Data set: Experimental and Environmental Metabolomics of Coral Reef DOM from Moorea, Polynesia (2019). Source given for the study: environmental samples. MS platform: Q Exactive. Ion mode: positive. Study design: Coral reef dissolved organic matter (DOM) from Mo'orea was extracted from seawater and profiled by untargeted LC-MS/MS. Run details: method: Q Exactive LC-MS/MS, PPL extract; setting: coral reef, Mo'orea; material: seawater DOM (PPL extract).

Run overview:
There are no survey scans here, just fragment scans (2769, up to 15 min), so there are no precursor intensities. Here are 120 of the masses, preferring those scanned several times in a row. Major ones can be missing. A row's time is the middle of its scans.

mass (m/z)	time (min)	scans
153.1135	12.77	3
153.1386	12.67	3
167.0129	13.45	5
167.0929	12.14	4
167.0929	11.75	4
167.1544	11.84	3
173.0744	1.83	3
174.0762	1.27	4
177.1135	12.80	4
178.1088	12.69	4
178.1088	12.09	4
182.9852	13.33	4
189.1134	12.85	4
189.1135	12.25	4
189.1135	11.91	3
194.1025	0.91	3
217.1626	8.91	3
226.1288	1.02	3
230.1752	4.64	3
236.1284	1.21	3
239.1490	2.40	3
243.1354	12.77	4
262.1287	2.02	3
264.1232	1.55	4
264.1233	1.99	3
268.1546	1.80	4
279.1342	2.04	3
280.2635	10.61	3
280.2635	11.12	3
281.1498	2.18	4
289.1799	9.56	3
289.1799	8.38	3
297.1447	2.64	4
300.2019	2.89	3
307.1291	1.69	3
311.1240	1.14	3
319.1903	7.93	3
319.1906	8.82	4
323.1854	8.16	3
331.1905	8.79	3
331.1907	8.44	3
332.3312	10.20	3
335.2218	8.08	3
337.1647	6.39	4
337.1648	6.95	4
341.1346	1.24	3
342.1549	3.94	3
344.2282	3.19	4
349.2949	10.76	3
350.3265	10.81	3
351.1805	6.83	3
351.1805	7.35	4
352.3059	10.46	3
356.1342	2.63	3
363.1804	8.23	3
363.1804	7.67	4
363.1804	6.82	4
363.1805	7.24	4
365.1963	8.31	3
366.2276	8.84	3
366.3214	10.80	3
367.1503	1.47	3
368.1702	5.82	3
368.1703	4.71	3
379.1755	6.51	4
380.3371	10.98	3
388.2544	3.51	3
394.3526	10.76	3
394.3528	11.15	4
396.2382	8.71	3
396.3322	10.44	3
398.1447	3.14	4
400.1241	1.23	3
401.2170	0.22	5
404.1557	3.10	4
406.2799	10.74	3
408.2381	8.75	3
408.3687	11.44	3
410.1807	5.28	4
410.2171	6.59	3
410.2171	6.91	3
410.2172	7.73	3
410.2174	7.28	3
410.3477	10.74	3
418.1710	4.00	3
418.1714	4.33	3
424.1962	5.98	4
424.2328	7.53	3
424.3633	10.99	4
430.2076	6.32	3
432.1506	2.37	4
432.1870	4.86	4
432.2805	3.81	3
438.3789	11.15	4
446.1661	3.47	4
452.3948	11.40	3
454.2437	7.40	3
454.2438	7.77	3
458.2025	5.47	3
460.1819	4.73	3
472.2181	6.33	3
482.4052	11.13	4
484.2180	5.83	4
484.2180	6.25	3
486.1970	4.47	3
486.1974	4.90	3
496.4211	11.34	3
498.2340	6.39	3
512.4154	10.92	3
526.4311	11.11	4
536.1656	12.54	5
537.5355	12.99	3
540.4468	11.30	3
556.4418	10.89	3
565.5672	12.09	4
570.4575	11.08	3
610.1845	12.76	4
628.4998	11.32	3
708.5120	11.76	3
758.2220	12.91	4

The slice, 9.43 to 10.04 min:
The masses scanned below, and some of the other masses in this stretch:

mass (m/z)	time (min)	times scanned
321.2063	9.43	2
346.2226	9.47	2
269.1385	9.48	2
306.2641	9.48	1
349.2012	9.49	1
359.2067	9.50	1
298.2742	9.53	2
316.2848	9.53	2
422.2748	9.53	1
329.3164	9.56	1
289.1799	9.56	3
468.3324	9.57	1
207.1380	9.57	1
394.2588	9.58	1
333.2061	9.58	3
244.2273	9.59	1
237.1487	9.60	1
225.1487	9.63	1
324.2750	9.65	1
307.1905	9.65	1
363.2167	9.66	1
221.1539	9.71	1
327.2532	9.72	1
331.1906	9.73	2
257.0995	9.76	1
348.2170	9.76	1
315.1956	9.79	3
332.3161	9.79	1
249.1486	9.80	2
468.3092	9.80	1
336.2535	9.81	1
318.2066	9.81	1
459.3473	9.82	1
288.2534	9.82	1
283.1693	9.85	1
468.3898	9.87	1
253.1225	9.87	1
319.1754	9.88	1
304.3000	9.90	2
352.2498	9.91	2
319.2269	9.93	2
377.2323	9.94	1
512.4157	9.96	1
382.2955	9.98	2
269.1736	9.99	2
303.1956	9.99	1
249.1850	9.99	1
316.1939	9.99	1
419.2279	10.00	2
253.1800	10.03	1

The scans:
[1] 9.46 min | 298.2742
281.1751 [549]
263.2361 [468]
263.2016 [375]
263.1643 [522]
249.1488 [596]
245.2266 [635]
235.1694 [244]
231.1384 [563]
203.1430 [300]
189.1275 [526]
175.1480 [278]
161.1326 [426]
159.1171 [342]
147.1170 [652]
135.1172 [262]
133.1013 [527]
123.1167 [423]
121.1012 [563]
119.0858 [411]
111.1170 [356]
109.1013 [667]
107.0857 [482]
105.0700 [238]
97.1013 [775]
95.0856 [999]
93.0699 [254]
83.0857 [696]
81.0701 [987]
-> Composition C18H36NO2+; not identified further. Class: Fatty Acyls.
Chance of each structure for C18H35NO2 [M+H]+:
  CCCCCCCCCC(=O)CCCCCCCC(N)=O (in silico) (17%)
  8-(3-octyloxiran-2-yl)octanamide, CCCCCCCCC1OC1CCCCCCCC(N)=O (4%)
  something else (79%)
Assigned peaks:
  81.0701 C6H9+
  83.0857 C6H11+
  93.0699 C7H9+
  95.0856 C7H11+
  97.1013 C7H13+
  105.0700 C8H9+
  107.0857 C8H11+
  109.1013 C8H13+ loss of C10H23NO2
  111.1170 C8H15+ loss of C10H21NO2
  119.0858 C9H11+
  121.1012 C9H13+
  123.1167 C9H15+ loss of C9H21NO2
  133.1013 C10H13+
  135.1172 C10H15+
  147.1170 C11H15+
  159.1171 C12H15+
  161.1326 C12H17+
  245.2266 C18H29+ loss of 2 H2O + NH3

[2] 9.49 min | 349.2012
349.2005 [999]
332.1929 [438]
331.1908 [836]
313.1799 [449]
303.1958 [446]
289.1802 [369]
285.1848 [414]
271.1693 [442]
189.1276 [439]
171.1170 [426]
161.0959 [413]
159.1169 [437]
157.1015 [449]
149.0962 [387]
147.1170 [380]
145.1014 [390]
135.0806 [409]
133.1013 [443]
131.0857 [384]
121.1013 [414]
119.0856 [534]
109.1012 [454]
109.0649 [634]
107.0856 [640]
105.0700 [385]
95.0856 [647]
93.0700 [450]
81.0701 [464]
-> Ion C20H29O5+, likely [M+H]+ of C20H28O5; structure open.
Assigned peaks:
  81.0701 C6H9+
  93.0700 C7H9+
  95.0856 C7H11+
  105.0700 C8H9+
  107.0856 C8H11+
  109.0649 C7H9O+
  109.1012 C8H13+
  119.0856 C9H11+
  121.1013 C9H13+
  131.0857 C10H11+
  133.1013 C10H13+
  135.0806 C9H11O+
  145.1014 C11H13+
  147.1170 C11H15+
  149.0962 C10H13O+
  157.1015 C12H13+ loss of C8H16O5
  159.1169 C12H15+ loss of C8H14O5
  161.0959 C11H13O+ loss of C9H16O4
  171.1170 C13H15+ loss of C7H14O5
  189.1276 C13H17O+ loss of C7H12O4
  271.1693 C18H23O2+ loss of C2H6O3
  285.1848 C19H25O2+ loss of CH2O2 + H2O
  289.1802 C18H25O3+ loss of C2H4O2
  303.1958 C19H27O3+ loss of CH2O2
  313.1799 C20H25O3+ loss of 2 H2O
  331.1908 C20H27O4+ loss of H2O
  349.2005 C20H29O5+ precursor

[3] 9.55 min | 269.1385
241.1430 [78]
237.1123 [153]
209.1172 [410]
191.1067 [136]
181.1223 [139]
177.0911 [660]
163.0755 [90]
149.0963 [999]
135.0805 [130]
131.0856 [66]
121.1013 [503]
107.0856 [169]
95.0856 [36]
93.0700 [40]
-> Composition C14H21O5+; not identified further.
Assigned peaks:
  93.0700 C7H9+ loss of C7H12O5
  107.0856 C8H11+ loss of C6H10O5
  121.1013 C9H13+ loss of C5H8O5
  131.0856 C10H11+ loss of C4H10O5
  135.0805 C9H11O+ loss of C5H10O4
  149.0963 C10H13O+ loss of C4H8O4
  163.0755 C10H11O2+ loss of C4H10O3
  177.0911 C11H13O2+ loss of C3H8O3
  181.1223 C11H17O2+ loss of C3H4O3
  191.1067 C12H15O2+ loss of C2H6O3
  209.1172 C12H17O3+ loss of C2H4O2
  237.1123 C13H17O4+ loss of CH4O
  241.1430 C13H21O4+ loss of CO

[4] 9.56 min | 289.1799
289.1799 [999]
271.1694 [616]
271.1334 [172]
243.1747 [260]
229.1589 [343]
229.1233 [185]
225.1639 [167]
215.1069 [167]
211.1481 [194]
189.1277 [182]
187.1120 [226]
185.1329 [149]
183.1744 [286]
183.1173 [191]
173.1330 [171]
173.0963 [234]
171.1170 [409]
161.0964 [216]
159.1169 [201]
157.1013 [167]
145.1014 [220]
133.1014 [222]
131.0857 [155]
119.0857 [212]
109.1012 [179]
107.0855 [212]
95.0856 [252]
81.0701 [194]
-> Composition C18H25O3+; not identified further.
Assigned peaks:
  81.0701 C6H9+
  95.0856 C7H11+ loss of C11H14O3
  107.0855 C8H11+ loss of C10H14O3
  109.1012 C8H13+ loss of C10H12O3
  119.0857 C9H11+ loss of C9H14O3
  131.0857 C10H11+ loss of C8H14O3
  133.1014 C10H13+ loss of C8H12O3
  145.1014 C11H13+ loss of C7H12O3
  157.1013 C12H13+ loss of C6H12O3
  159.1169 C12H15+ loss of C6H10O3
  161.0964 C11H13O+ loss of C7H12O2
  171.1170 C13H15+ loss of C5H10O3
  173.0963 C12H13O+ loss of C6H12O2
  173.1330 C13H17+ loss of C5H8O3
  183.1173 C14H15+ loss of C4H10O3
  185.1329 C14H17+ loss of C4H8O3
  187.1120 C13H15O+ loss of C5H10O2
  189.1277 C13H17O+ loss of C5H8O2
  211.1481 C16H19+ loss of C2H6O3
  215.1069 C14H15O2+ loss of C4H10O
  225.1639 C17H21+ loss of CH2O2 + H2O
  229.1233 C15H17O2+ loss of C3H8O
  229.1589 C16H21O+ loss of C2H4O2
  243.1747 C17H23O+ loss of CH2O2
  271.1694 C18H23O2+ loss of H2O
  289.1799 C18H25O3+ precursor

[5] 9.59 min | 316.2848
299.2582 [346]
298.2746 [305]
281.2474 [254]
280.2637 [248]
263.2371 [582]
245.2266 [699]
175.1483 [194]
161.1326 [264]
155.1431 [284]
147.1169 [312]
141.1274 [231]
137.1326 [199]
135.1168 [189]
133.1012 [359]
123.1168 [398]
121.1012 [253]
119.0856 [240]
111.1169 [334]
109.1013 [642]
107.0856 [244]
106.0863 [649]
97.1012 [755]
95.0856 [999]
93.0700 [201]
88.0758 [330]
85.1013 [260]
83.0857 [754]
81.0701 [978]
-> Composition C18H38NO3+; not identified further.
Assigned peaks:
  81.0701 C6H9+
  83.0857 C6H11+
  85.1013 C6H13+
  93.0700 C7H9+
  95.0856 C7H11+
  97.1012 C7H13+
  107.0856 C8H11+
  109.1013 C8H13+
  111.1169 C8H15+
  119.0856 C9H11+
  121.1012 C9H13+
  123.1168 C9H15+
  133.1012 C10H13+
  135.1168 C10H15+
  137.1326 C10H17+
  141.1274 C9H17O+ loss of C9H21NO2
  147.1169 C11H15+
  155.1431 C10H19O+ loss of C8H19NO2
  161.1326 C12H17+
  245.2266 C18H29+
  263.2371 C18H31O+ loss of 2 H2O + NH3
  280.2637 C18H34NO+ loss of 2 H2O
  281.2474 C18H33O2+ loss of H2O + NH3
  298.2746 C18H36NO2+ loss of H2O
  299.2582 C18H35O3+ loss of NH3

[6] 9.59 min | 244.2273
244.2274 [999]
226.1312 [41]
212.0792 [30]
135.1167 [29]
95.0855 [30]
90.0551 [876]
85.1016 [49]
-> Ion C14H30NO2+, likely [M+H]+ of C14H29NO2; structure open. Class: Carboxylic acids and derivatives.
Assigned peaks:
  85.1016 C6H13+ loss of C8H17NO2
  90.0551 C3H8NO2+ loss of C11H22
  244.2274 C14H30NO2+ precursor

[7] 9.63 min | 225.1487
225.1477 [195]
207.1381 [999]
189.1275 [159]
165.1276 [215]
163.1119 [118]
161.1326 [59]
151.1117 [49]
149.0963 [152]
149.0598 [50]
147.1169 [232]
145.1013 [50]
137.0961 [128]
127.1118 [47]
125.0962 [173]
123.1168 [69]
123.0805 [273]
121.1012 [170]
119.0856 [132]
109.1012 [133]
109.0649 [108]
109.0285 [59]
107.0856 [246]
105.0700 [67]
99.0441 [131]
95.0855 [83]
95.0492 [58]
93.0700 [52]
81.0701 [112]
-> Ion C13H21O3+, likely [M+H]+ of C13H20O3; structure open.
Assigned peaks:
  81.0701 C6H9+ loss of C7H12O3
  93.0700 C7H9+ loss of C6H12O3
  95.0492 C6H7O+ loss of C7H14O2
  95.0855 C7H11+ loss of C6H10O3
  99.0441 C5H7O2+ loss of C8H14O
  105.0700 C8H9+ loss of C5H12O3
  107.0856 C8H11+ loss of C5H10O3
  109.0285 C6H5O2+ loss of C7H16O
  109.0649 C7H9O+ loss of C6H12O2
  109.1012 C8H13+ loss of C5H8O3
  119.0856 C9H11+ loss of C4H10O3
  121.1012 C9H13+ loss of C4H8O3
  123.0805 C8H11O+ loss of C5H10O2
  123.1168 C9H15+ loss of C4H6O3
  125.0962 C8H13O+ loss of C5H8O2
  127.1118 C8H15O+ loss of C5H6O2
  137.0961 C9H13O+ loss of C4H8O2
  145.1013 C11H13+
  147.1169 C11H15+ loss of C2H6O3
  149.0963 C10H13O+ loss of C3H8O2
  151.1117 C10H15O+ loss of C3H6O2
  161.1326 C12H17+ loss of CH2O2 + H2O
  163.1119 C11H15O+ loss of C2H6O2
  165.1276 C11H17O+ loss of C2H4O2
  189.1275 C13H17O+ loss of 2 H2O
  207.1381 C13H19O2+ loss of H2O
  225.1477 C13H21O3+ precursor

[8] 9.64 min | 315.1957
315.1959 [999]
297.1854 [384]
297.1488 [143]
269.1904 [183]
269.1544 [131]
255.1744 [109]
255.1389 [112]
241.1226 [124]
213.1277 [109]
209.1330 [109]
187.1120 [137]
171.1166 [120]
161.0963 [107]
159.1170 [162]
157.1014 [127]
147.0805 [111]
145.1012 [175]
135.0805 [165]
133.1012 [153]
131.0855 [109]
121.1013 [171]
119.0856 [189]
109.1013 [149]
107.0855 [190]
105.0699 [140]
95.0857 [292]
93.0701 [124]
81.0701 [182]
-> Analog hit: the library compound | C=C1CCC2C(C)(C(=O)O)CCCC2(C)C1CCC(=CCO)CO | [M+H-H2O]+ | delta -4.0313 | -H4. Ion formula C20H27O3+. The formula is firmer than the structure.
Assigned peaks:
  81.0701 C6H9+
  93.0701 C7H9+
  95.0857 C7H11+
  105.0699 C8H9+
  107.0855 C8H11+
  109.1013 C8H13+
  119.0856 C9H11+ loss of C11H16O3
  121.1013 C9H13+ loss of C11H14O3
  131.0855 C10H11+ loss of C10H16O3
  133.1012 C10H13+ loss of C10H14O3
  135.0805 C9H11O+ loss of C11H16O2
  145.1012 C11H13+ loss of C9H14O3
  147.0805 C10H11O+ loss of C10H16O2
  157.1014 C12H13+ loss of C8H14O3
  159.1170 C12H15+ loss of C8H12O3
  161.0963 C11H13O+ loss of C9H14O2
  171.1166 C13H15+ loss of C7H12O3
  187.1120 C13H15O+ loss of C7H12O2
  209.1330 C16H17+ loss of C4H10O3
  269.1904 C19H25O+ loss of CH2O2
  297.1854 C20H25O2+ loss of H2O
  315.1959 C20H27O3+ precursor

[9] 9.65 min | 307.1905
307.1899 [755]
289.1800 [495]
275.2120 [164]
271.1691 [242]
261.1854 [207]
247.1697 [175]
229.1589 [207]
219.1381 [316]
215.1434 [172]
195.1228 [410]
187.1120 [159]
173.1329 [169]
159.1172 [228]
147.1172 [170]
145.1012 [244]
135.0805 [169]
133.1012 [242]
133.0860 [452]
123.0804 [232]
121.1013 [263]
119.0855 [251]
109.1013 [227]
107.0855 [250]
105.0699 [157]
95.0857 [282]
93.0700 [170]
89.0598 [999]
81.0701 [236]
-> Composition C18H27O4+; not identified further.
Assigned peaks:
  81.0701 C6H9+
  93.0700 C7H9+
  95.0857 C7H11+
  105.0699 C8H9+
  107.0855 C8H11+
  109.1013 C8H13+ loss of C10H14O4
  119.0855 C9H11+ loss of C9H16O4
  121.1013 C9H13+ loss of C9H14O4
  123.0804 C8H11O+ loss of C10H16O3
  133.1012 C10H13+ loss of C8H14O4
  135.0805 C9H11O+ loss of C9H16O3
  145.1012 C11H13+ loss of C7H14O4
  147.1172 C11H15+ loss of C7H12O4
  159.1172 C12H15+ loss of C6H12O4
  173.1329 C13H17+ loss of C5H10O4
  187.1120 C13H15O+ loss of C5H12O3
  215.1434 C15H19O+ loss of C3H8O3
  219.1381 C14H19O2+ loss of C4H8O2
  229.1589 C16H21O+ loss of C2H6O3
  247.1697 C16H23O2+ loss of C2H4O2
  261.1854 C17H25O2+ loss of CH2O2
  271.1691 C18H23O2+ loss of 2 H2O
  289.1800 C18H25O3+ loss of H2O
  307.1899 C18H27O4+ precursor

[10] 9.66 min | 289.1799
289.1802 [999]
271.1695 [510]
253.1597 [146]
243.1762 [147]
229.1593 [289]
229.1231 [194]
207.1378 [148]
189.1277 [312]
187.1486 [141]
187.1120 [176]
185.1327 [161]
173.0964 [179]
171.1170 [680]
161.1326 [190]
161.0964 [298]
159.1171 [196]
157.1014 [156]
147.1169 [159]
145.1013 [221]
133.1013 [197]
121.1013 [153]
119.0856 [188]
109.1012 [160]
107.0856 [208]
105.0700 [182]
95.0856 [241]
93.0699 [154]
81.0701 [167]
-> Composition C18H25O3+; not identified further.
Assigned peaks:
  81.0701 C6H9+
  93.0699 C7H9+ loss of C11H16O3
  95.0856 C7H11+ loss of C11H14O3
  105.0700 C8H9+ loss of C10H16O3
  107.0856 C8H11+ loss of C10H14O3
  109.1012 C8H13+ loss of C10H12O3
  119.0856 C9H11+ loss of C9H14O3
  121.1013 C9H13+ loss of C9H12O3
  133.1013 C10H13+ loss of C8H12O3
  145.1013 C11H13+ loss of C7H12O3
  147.1169 C11H15+ loss of C7H10O3
  157.1014 C12H13+ loss of C6H12O3
  159.1171 C12H15+ loss of C6H10O3
  161.0964 C11H13O+ loss of C7H12O2
  161.1326 C12H17+ loss of C6H8O3
  171.1170 C13H15+ loss of C5H10O3
  173.0964 C12H13O+ loss of C6H12O2
  185.1327 C14H17+ loss of C4H8O3
  187.1120 C13H15O+ loss of C5H10O2
  187.1486 C14H19+ loss of C4H6O3
  189.1277 C13H17O+ loss of C5H8O2
  207.1378 C13H19O2+ loss of C5H6O
  229.1231 C15H17O2+ loss of C3H8O
  229.1593 C16H21O+ loss of C2H4O2
  253.1597 C18H21O+ loss of 2 H2O
  271.1695 C18H23O2+ loss of H2O
  289.1802 C18H25O3+ precursor

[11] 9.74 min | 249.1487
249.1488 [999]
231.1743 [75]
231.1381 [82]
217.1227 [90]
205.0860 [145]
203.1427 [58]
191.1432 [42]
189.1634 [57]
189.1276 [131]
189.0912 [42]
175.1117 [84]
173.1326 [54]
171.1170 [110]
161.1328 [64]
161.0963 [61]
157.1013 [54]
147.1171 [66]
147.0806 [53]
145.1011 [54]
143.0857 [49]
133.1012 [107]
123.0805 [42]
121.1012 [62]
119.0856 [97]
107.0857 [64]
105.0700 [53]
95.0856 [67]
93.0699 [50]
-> Level 3: related to the [M+H-H2O]+ ion of Walleminone, C=C1CC(O)C(O)C(C)C(=O)CC2C1CC2(C)C, with +O -H2 (+13.9793 Da). Ion formula C15H21O3+. The formula is firmer than the structure.
Assigned peaks:
  93.0699 C7H9+ loss of C8H12O3
  95.0856 C7H11+ loss of C8H10O3
  105.0700 C8H9+ loss of C7H12O3
  107.0857 C8H11+ loss of C7H10O3
  119.0856 C9H11+ loss of C6H10O3
  121.1012 C9H13+ loss of C6H8O3
  123.0805 C8H11O+ loss of C7H10O2
  133.1012 C10H13+ loss of C5H8O3
  143.0857 C11H11+ loss of C4H10O3
  145.1011 C11H13+ loss of C4H8O3
  147.0806 C10H11O+ loss of C5H10O2
  147.1171 C11H15+ loss of C4H6O3
  157.1013 C12H13+ loss of C3H8O3
  161.0963 C11H13O+ loss of C4H8O2
  161.1328 C12H17+ loss of C3H4O3
  171.1170 C13H15+ loss of C2H6O3
  173.1326 C13H17+ loss of C2H4O3
  175.1117 C12H15O+ loss of C3H6O2
  189.0912 C12H13O2+ loss of C3H8O
  189.1276 C13H17O+ loss of C2H4O2
  203.1427 C14H19O+ loss of CH2O2
  231.1381 C15H19O2+ loss of H2O
  249.1488 C15H21O3+ precursor

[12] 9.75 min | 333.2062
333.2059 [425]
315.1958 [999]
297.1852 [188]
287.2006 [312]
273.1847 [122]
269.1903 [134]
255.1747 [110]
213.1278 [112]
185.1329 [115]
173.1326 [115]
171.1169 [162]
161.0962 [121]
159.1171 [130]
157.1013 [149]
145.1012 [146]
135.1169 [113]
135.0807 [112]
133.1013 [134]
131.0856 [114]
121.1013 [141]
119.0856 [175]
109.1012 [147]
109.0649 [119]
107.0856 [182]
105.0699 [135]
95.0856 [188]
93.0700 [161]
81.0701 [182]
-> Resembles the [M+H]+ spectrum of 3,8,12,16-tetramethyl-7,18-dioxatricyclo[13.3.0.06,8]octadeca-2,11,15-trien-17-one (CC1=CCCC2(C)OC2CCC(C)=CC2OC(=O)C(C)=C2CC1, m/z 317.2111); the precursor differs by +O. Formula C20H28O4, [M+H]+. The scaffold is a hypothesis.
Assigned peaks:
  81.0701 C6H9+
  93.0700 C7H9+
  95.0856 C7H11+
  105.0699 C8H9+
  107.0856 C8H11+
  109.0649 C7H9O+
  109.1012 C8H13+
  119.0856 C9H11+
  121.1013 C9H13+
  131.0856 C10H11+
  133.1013 C10H13+
  135.0807 C9H11O+ loss of C11H18O3
  135.1169 C10H15+ loss of C10H14O4
  145.1012 C11H13+ loss of C9H16O4
  157.1013 C12H13+ loss of C8H16O4
  159.1171 C12H15+ loss of C8H14O4
  161.0962 C11H13O+ loss of C9H16O3
  171.1169 C13H15+ loss of C7H14O4
  173.1326 C13H17+ loss of C7H12O4
  185.1329 C14H17+ loss of C6H12O4
  213.1278 C15H17O+ loss of C5H12O3
  269.1903 C19H25O+ loss of CH2O2 + H2O
  273.1847 C18H25O2+ loss of C2H4O2
  287.2006 C19H27O2+ loss of CH2O2
  297.1852 C20H25O2+ loss of 2 H2O
  315.1958 C20H27O3+ loss of H2O
  333.2059 C20H29O4+ precursor

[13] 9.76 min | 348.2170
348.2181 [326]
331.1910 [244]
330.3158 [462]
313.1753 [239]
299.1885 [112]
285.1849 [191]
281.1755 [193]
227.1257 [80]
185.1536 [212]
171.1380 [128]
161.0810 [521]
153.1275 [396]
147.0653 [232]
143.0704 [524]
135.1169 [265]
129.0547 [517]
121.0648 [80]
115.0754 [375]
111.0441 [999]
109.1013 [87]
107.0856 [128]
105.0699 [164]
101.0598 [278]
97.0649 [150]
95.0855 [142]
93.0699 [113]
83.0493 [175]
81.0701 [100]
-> Composition C20H30NO4+; not identified further.
Assigned peaks:
  81.0701 C6H9+
  83.0493 C5H7O+
  93.0699 C7H9+
  95.0855 C7H11+
  97.0649 C6H9O+
  101.0598 C5H9O2+
  105.0699 C8H9+
  107.0856 C8H11+
  109.1013 C8H13+
  111.0441 C6H7O2+
  115.0754 C6H11O2+
  121.0648 C8H9O+
  129.0547 C6H9O3+
  135.1169 C10H15+
  143.0704 C7H11O3+
  147.0653 C6H11O4+
  153.1275 C10H17O+ loss of C10H13NO3
  161.0810 C7H13O4+ loss of C13H17N
  171.1380 C10H19O2+ loss of C10H11NO2
  185.1536 C11H21O2+ loss of C9H9NO2
  281.1755 C16H25O4+ loss of C4H5N
  285.1849 C19H25O2+ loss of CH5NO2
  299.1885 C19H25NO2+•
  331.1910 C20H27O4+ loss of NH3
  348.2181 C20H30NO4+ precursor

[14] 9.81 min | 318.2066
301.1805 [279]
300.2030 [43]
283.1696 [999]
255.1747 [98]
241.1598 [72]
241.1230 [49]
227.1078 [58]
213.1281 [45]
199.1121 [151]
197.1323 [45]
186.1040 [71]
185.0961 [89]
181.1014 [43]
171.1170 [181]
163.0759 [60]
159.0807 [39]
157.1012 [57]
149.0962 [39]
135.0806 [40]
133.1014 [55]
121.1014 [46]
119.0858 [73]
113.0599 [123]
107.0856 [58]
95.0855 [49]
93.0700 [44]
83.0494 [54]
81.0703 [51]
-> Composition C19H28NO3+; not identified further.
Assigned peaks:
  81.0703 C6H9+
  83.0494 C5H7O+
  93.0700 C7H9+
  95.0855 C7H11+
  107.0856 C8H11+
  113.0599 C6H9O2+
  119.0858 C9H11+ loss of C10H17NO3
  121.1014 C9H13+ loss of C10H15NO3
  133.1014 C10H13+ loss of C9H15NO3
  135.0806 C9H11O+ loss of C10H17NO2
  157.1012 C12H13+ loss of C7H15NO3
  163.0759 C10H11O2+ loss of C9H17NO
  171.1170 C13H15+ loss of C6H13NO3
  185.0961 C13H13O+ loss of C6H15NO2
  197.1323 C15H17+ loss of C4H11NO3
  199.1121 C14H15O+ loss of C5H13NO2
  213.1281 C15H17O+ loss of C4H11NO2
  241.1230 C16H17O2+
  241.1598 C17H21O+ loss of C2H7NO2
  255.1747 C18H23O+ loss of CH5NO2
  283.1696 C19H23O2+ loss of H2O + NH3
  301.1805 C19H25O3+ loss of NH3

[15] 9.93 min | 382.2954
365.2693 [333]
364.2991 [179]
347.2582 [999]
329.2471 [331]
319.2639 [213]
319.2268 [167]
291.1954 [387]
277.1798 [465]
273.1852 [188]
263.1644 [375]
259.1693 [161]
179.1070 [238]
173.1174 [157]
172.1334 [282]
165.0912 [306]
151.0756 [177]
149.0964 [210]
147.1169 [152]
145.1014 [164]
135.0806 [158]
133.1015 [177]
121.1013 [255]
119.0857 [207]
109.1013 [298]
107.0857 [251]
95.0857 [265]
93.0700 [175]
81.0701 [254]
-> Composition C22H40NO4+; not identified further.
Assigned peaks:
  81.0701 C6H9+
  93.0700 C7H9+
  95.0857 C7H11+
  107.0857 C8H11+
  109.1013 C8H13+
  119.0857 C9H11+
  121.1013 C9H13+
  133.1015 C10H13+
  135.0806 C9H11O+
  145.1014 C11H13+
  147.1169 C11H15+
  149.0964 C10H13O+
  151.0756 C9H11O2+
  165.0912 C10H13O2+
  172.1334 C9H18NO2+
  173.1174 C9H17O3+
  179.1070 C11H15O2+
  319.2268 C20H31O3+
  319.2639 C21H35O2+ loss of CH5NO2
  329.2471 C22H33O2+ loss of 2 H2O + NH3
  347.2582 C22H35O3+ loss of H2O + NH3
  365.2693 C22H37O4+ loss of NH3

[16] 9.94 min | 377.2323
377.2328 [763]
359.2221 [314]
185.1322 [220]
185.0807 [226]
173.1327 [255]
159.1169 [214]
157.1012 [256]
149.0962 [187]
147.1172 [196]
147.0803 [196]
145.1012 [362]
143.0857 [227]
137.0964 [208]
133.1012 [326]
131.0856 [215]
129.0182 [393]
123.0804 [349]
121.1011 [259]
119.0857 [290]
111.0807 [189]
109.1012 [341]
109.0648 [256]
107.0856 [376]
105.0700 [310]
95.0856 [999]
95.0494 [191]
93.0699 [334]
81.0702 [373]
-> Composition C22H33O5+; not identified further.
Assigned peaks:
  81.0702 C6H9+
  93.0699 C7H9+
  95.0494 C6H7O+
  95.0856 C7H11+
  105.0700 C8H9+
  107.0856 C8H11+
  109.0648 C7H9O+
  109.1012 C8H13+
  111.0807 C7H11O+
  119.0857 C9H11+
  121.1011 C9H13+
  123.0804 C8H11O+
  129.0182 C5H5O4+
  131.0856 C10H11+
  133.1012 C10H13+
  137.0964 C9H13O+
  143.0857 C11H11+
  145.1012 C11H13+
  147.0803 C10H11O+
  147.1172 C11H15+
  149.0962 C10H13O+
  157.1012 C12H13+
  159.1169 C12H15+
  173.1327 C13H17+
  185.0807 C9H13O4+ loss of C13H20O
  185.1322 C14H17+ loss of C8H16O5
  359.2221 C22H31O4+ loss of H2O
  377.2328 C22H33O5+ precursor

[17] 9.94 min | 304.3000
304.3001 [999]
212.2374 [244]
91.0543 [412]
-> [M]+ of C21H38N: Benzododecinium, CCCCCCCCCCCC[N+](C)(C)Cc1ccccc1, or an isomer much like it. Class: Benzene and substituted derivatives.
Assigned peaks:
  91.0543 C7H7+
  212.2374 C14H30N+ loss of C7H8
  304.3001 C21H38N+ precursor

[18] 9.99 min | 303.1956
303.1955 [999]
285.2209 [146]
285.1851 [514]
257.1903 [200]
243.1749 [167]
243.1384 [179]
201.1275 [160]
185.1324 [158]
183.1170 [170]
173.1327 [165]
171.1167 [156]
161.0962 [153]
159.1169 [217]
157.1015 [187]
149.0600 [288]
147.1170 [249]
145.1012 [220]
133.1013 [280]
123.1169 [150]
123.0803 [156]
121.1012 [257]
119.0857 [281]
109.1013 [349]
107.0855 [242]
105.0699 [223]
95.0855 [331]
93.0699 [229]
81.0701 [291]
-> Composition C19H27O3+; not identified further.
Assigned peaks:
  81.0701 C6H9+
  93.0699 C7H9+
  95.0855 C7H11+
  105.0699 C8H9+ loss of C11H18O3
  107.0855 C8H11+ loss of C11H16O3
  109.1013 C8H13+ loss of C11H14O3
  119.0857 C9H11+ loss of C10H16O3
  121.1012 C9H13+ loss of C10H14O3
  123.0803 C8H11O+ loss of C11H16O2
  123.1169 C9H15+ loss of C10H12O3
  133.1013 C10H13+ loss of C9H14O3
  145.1012 C11H13+ loss of C8H14O3
  147.1170 C11H15+ loss of C8H12O3
  149.0600 C9H9O2+ loss of C10H18O
  157.1015 C12H13+ loss of C7H14O3
  159.1169 C12H15+ loss of C7H12O3
  161.0962 C11H13O+ loss of C8H14O2
  171.1167 C13H15+ loss of C6H12O3
  173.1327 C13H17+ loss of C6H10O3
  183.1170 C14H15+ loss of C5H12O3
  185.1324 C14H17+ loss of C5H10O3
  201.1275 C14H17O+ loss of C5H10O2
  243.1384 C16H19O2+ loss of C3H8O
  243.1749 C17H23O+ loss of C2H4O2
  257.1903 C18H25O+ loss of CH2O2
  285.1851 C19H25O2+ loss of H2O
  303.1955 C19H27O3+ precursor

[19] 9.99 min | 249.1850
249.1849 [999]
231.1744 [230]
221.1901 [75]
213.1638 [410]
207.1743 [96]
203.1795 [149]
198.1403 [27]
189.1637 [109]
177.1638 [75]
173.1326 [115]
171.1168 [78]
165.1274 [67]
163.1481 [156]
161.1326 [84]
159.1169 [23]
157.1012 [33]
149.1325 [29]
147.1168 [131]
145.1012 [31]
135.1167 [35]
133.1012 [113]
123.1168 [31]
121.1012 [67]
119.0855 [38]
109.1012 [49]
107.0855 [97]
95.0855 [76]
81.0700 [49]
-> Composition C16H25O2+; not identified further.
Assigned peaks:
  81.0700 C6H9+ loss of C10H16O2
  95.0855 C7H11+ loss of C9H14O2
  107.0855 C8H11+ loss of C8H14O2
  109.1012 C8H13+ loss of C8H12O2
  119.0855 C9H11+ loss of C7H14O2
  121.1012 C9H13+ loss of C7H12O2
  123.1168 C9H15+ loss of C7H10O2
  133.1012 C10H13+ loss of C6H12O2
  135.1167 C10H15+ loss of C6H10O2
  145.1012 C11H13+ loss of C5H12O2
  147.1168 C11H15+ loss of C5H10O2
  149.1325 C11H17+ loss of C5H8O2
  159.1169 C12H15+ loss of C4H10O2
  161.1326 C12H17+ loss of C4H8O2
  163.1481 C12H19+ loss of C4H6O2
  165.1274 C11H17O+ loss of C5H8O
  171.1168 C13H15+
  173.1326 C13H17+ loss of C3H8O2
  177.1638 C13H21+ loss of C3H4O2
  189.1637 C14H21+ loss of C2H4O2
  203.1795 C15H23+ loss of CH2O2
  207.1743 C14H23O+ loss of C2H2O
  213.1638 C16H21+ loss of 2 H2O
  221.1901 C15H25O+ loss of CO
  231.1744 C16H23O+ loss of H2O
  249.1849 C16H25O2+ precursor

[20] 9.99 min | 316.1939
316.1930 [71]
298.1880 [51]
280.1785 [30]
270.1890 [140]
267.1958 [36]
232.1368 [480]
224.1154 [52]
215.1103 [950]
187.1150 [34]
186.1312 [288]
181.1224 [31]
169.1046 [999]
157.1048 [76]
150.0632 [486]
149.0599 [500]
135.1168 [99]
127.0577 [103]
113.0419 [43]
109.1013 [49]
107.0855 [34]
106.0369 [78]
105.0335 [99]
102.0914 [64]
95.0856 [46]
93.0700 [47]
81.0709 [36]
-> Ion C16H30NO3S+, likely [M+H]+ of C16H29NO3S; structure open.
Assigned peaks:
  93.0700 C7H9+
  95.0856 C7H11+
  102.0914 C5H12NO+
  105.0335 C7H5O+
  109.1013 C8H13+
  113.0419 C6H9S+
  127.0577 C7H11S+ loss of C9H19NO3
  135.1168 C10H15+ loss of C6H15NO3S
  149.0599 C9H9O2+
  157.1048 C9H17S+ loss of C7H13NO3
  169.1046 C10H17S+ loss of C6H13NO3
  186.1312 C10H20NS+ loss of C6H10O3
  215.1103 C11H19O2S+ loss of C5H11NO
  232.1368 C11H22NO2S+ loss of C5H8O
  270.1890 C15H28NOS+ loss of CH2O2
  316.1930 C16H30NO3S+ precursor

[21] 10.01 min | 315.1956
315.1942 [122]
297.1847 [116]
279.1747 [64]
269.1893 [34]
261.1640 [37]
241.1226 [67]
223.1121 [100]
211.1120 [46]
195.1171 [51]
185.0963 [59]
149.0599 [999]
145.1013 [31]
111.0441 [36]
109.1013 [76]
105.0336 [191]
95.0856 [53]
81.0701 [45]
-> Composition C20H27O3+; not identified further.
Assigned peaks:
  81.0701 C6H9+
  95.0856 C7H11+
  105.0336 C7H5O+
  109.1013 C8H13+
  149.0599 C9H9O2+ loss of C11H18O
  185.0963 C13H13O+ loss of C7H14O2
  195.1171 C15H15+ loss of C5H12O3
  211.1120 C15H15O+ loss of C5H12O2
  241.1226 C16H17O2+ loss of C4H10O
  279.1747 C20H23O+ loss of 2 H2O
  297.1847 C20H25O2+ loss of H2O
  315.1942 C20H27O3+ precursor

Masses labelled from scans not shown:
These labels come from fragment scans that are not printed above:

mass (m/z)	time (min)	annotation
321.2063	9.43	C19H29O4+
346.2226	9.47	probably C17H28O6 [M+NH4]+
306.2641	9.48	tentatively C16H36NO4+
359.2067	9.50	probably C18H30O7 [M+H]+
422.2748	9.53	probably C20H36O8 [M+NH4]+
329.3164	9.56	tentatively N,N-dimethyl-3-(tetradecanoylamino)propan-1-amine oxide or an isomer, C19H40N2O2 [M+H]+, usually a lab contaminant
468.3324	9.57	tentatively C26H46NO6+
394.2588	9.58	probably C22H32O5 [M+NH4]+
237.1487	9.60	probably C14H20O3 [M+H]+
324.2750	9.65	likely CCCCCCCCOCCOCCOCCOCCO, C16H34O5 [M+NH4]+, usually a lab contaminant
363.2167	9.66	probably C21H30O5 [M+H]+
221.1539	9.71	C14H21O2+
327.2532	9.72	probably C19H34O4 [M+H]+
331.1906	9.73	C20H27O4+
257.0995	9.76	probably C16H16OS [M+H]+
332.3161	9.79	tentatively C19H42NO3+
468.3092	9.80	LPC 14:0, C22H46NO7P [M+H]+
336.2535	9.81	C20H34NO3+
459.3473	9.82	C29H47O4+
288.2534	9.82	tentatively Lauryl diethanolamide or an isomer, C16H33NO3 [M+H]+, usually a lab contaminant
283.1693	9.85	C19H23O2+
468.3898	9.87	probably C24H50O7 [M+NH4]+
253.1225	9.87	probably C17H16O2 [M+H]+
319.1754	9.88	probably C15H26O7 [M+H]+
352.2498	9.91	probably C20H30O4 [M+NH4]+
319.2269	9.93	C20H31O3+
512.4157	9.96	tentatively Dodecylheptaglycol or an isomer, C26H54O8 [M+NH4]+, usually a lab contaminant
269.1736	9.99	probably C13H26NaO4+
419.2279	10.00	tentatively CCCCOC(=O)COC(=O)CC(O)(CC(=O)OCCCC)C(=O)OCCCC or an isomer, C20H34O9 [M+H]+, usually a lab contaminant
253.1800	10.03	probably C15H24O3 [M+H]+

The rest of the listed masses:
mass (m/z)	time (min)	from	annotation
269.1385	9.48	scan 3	C14H21O5+
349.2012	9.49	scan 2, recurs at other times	probably C20H28O5 [M+H]+ (perhaps background, or a peak's tail)
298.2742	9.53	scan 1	C18H36NO2+
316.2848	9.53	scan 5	C18H38NO3+
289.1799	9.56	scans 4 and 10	C18H25O3+
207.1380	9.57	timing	probably [M+H-H2O]+ of the molecule that gives 225.1487 (C13H20O3)
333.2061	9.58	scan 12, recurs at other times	probably C20H28O4 [M+H]+ (perhaps background, or a peak's tail)
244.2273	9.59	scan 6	probably C14H29NO2 [M+H]+
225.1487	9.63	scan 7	probably C13H20O3 [M+H]+
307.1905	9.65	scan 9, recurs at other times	C18H27O4+ (perhaps background, or a peak's tail)
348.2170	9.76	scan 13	C20H30NO4+
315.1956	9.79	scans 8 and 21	C20H27O3+
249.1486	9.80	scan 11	C15H21O3+
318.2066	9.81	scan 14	C19H28NO3+
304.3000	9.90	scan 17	Benzododecinium or an isomer, C21H38N [M]+, usually a lab contaminant
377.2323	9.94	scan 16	C22H33O5+
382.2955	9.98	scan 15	C22H40NO4+
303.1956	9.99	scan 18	C19H27O3+
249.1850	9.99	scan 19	C16H25O2+
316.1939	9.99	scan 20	probably C16H29NO3S [M+H]+

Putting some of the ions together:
- At 9.63 min, 2 masses probably come from one molecule, C13H20O3: 225.1487 [M+H]+ and 207.1380 [M+H-H2O]+.